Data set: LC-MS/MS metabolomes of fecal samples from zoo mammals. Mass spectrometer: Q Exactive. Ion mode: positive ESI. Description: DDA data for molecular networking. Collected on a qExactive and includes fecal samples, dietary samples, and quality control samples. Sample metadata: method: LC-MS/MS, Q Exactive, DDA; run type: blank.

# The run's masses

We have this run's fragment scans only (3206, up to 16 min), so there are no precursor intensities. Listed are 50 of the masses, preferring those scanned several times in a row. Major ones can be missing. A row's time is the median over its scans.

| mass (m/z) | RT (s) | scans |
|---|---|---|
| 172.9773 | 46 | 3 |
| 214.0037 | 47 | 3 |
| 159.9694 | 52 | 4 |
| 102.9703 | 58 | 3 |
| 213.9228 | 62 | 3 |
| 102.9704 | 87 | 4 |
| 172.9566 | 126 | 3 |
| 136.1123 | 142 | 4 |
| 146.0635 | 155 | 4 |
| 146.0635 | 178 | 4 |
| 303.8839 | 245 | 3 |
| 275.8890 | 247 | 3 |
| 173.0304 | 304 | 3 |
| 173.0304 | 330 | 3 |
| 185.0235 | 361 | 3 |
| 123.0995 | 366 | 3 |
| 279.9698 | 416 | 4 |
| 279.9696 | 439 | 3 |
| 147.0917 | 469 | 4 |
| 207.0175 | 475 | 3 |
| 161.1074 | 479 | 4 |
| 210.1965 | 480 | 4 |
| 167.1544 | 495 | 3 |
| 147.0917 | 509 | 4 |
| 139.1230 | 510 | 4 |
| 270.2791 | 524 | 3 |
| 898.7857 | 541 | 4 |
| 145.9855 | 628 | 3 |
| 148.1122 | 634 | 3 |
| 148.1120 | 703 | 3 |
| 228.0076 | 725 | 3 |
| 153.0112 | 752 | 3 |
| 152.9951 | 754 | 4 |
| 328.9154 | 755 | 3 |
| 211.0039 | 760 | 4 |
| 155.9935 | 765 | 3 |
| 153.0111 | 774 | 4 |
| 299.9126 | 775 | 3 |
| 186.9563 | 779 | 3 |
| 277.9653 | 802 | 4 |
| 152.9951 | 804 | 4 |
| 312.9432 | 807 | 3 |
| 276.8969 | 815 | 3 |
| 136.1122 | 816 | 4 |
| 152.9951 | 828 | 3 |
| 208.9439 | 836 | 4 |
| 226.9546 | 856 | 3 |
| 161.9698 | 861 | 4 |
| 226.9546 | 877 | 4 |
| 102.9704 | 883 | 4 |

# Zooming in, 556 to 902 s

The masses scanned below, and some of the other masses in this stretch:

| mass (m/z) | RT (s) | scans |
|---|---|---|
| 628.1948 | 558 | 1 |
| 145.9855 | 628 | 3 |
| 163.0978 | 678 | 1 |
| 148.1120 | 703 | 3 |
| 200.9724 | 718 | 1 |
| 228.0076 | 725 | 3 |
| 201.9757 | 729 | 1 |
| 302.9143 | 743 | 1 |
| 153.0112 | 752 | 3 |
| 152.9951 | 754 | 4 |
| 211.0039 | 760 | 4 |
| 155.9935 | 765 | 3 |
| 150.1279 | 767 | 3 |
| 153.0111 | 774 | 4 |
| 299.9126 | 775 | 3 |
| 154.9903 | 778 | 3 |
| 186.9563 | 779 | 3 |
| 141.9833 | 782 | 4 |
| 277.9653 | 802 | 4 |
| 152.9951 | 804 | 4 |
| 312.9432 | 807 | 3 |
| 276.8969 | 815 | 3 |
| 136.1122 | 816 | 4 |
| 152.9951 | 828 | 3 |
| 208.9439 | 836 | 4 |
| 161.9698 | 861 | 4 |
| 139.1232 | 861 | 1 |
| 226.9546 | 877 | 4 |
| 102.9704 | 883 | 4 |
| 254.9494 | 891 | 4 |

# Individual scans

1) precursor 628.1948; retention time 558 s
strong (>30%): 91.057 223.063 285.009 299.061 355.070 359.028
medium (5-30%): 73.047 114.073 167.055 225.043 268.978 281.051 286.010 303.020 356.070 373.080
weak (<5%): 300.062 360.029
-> Reads as siloxane background ion.

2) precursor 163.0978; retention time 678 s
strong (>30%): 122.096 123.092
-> The ion is C8H11N4+. This scan alone may not settle the call.

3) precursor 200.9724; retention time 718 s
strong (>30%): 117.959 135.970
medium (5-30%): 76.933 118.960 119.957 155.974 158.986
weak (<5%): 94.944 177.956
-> Reads as inorganic or metal-containing ion.

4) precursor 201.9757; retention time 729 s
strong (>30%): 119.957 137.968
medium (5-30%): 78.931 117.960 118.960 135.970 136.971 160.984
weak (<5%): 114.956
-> Reads as inorganic or metal-containing ion.

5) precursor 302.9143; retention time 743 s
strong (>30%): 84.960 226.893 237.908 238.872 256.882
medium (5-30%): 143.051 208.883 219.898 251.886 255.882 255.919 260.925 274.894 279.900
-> Reads as inorganic or metal-containing ion.

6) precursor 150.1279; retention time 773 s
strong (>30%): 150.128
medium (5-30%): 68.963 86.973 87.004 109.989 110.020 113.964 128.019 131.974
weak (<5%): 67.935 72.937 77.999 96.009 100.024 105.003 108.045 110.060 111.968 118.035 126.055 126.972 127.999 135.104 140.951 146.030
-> Best ion formula, uncertain: C10H16N+. This spectrum alone may not be enough to confirm it.

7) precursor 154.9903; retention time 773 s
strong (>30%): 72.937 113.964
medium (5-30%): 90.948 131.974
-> Reads as inorganic or metal-containing ion.

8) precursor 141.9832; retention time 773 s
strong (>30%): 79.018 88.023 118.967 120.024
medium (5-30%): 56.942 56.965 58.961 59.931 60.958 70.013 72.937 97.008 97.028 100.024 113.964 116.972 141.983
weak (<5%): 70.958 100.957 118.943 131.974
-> Reads as inorganic or metal-containing ion. This scan alone may not settle the call.

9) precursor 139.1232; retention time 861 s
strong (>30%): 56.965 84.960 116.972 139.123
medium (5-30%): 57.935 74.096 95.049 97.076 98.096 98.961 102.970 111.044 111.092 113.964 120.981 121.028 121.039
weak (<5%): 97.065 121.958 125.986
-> Best ion formula, uncertain: C8H15N2+. This spectrum alone may not be enough to confirm it. Some main peaks are unassigned, so the spectrum may be mixed.

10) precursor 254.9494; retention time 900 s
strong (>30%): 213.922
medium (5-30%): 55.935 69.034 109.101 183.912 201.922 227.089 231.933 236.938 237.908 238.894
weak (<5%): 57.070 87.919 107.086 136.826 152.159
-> Reads as inorganic or metal-containing ion.

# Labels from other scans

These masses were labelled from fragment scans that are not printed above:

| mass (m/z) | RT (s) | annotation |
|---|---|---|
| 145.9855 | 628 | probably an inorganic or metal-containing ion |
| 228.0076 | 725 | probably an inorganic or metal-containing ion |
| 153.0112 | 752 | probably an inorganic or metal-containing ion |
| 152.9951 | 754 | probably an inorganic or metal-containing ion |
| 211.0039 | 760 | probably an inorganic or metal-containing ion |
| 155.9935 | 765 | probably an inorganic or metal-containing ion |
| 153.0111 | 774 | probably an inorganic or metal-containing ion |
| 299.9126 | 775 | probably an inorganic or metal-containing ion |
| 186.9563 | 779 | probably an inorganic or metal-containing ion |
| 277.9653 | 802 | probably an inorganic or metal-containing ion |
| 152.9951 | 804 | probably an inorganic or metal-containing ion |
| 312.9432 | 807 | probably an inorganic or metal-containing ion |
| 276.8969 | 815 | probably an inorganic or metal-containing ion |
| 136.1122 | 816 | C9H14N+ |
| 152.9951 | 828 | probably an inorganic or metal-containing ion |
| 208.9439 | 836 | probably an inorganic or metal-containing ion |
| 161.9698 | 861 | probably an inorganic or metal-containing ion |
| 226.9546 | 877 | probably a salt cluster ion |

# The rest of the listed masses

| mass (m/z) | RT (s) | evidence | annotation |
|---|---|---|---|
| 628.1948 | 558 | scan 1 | probably a siloxane background ion |
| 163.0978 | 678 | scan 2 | probably C8H11N4+ |
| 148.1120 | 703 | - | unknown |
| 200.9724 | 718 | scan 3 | probably an inorganic or metal-containing ion |
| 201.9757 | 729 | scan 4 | probably an inorganic or metal-containing ion |
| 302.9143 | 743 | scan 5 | probably an inorganic or metal-containing ion |
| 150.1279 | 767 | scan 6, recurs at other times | tentatively C10H16N+ (perhaps background, or a peak's tail) |
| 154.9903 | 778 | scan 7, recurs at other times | probably an inorganic or metal-containing ion (perhaps background, or a peak's tail) |
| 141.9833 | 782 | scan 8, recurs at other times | probably an inorganic or metal-containing ion (perhaps background, or a peak's tail) |
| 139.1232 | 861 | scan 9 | tentatively C8H15N2+ (the spectrum may be mixed) |
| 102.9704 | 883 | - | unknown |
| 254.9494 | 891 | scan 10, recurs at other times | probably an inorganic or metal-containing ion (perhaps background, or a peak's tail) |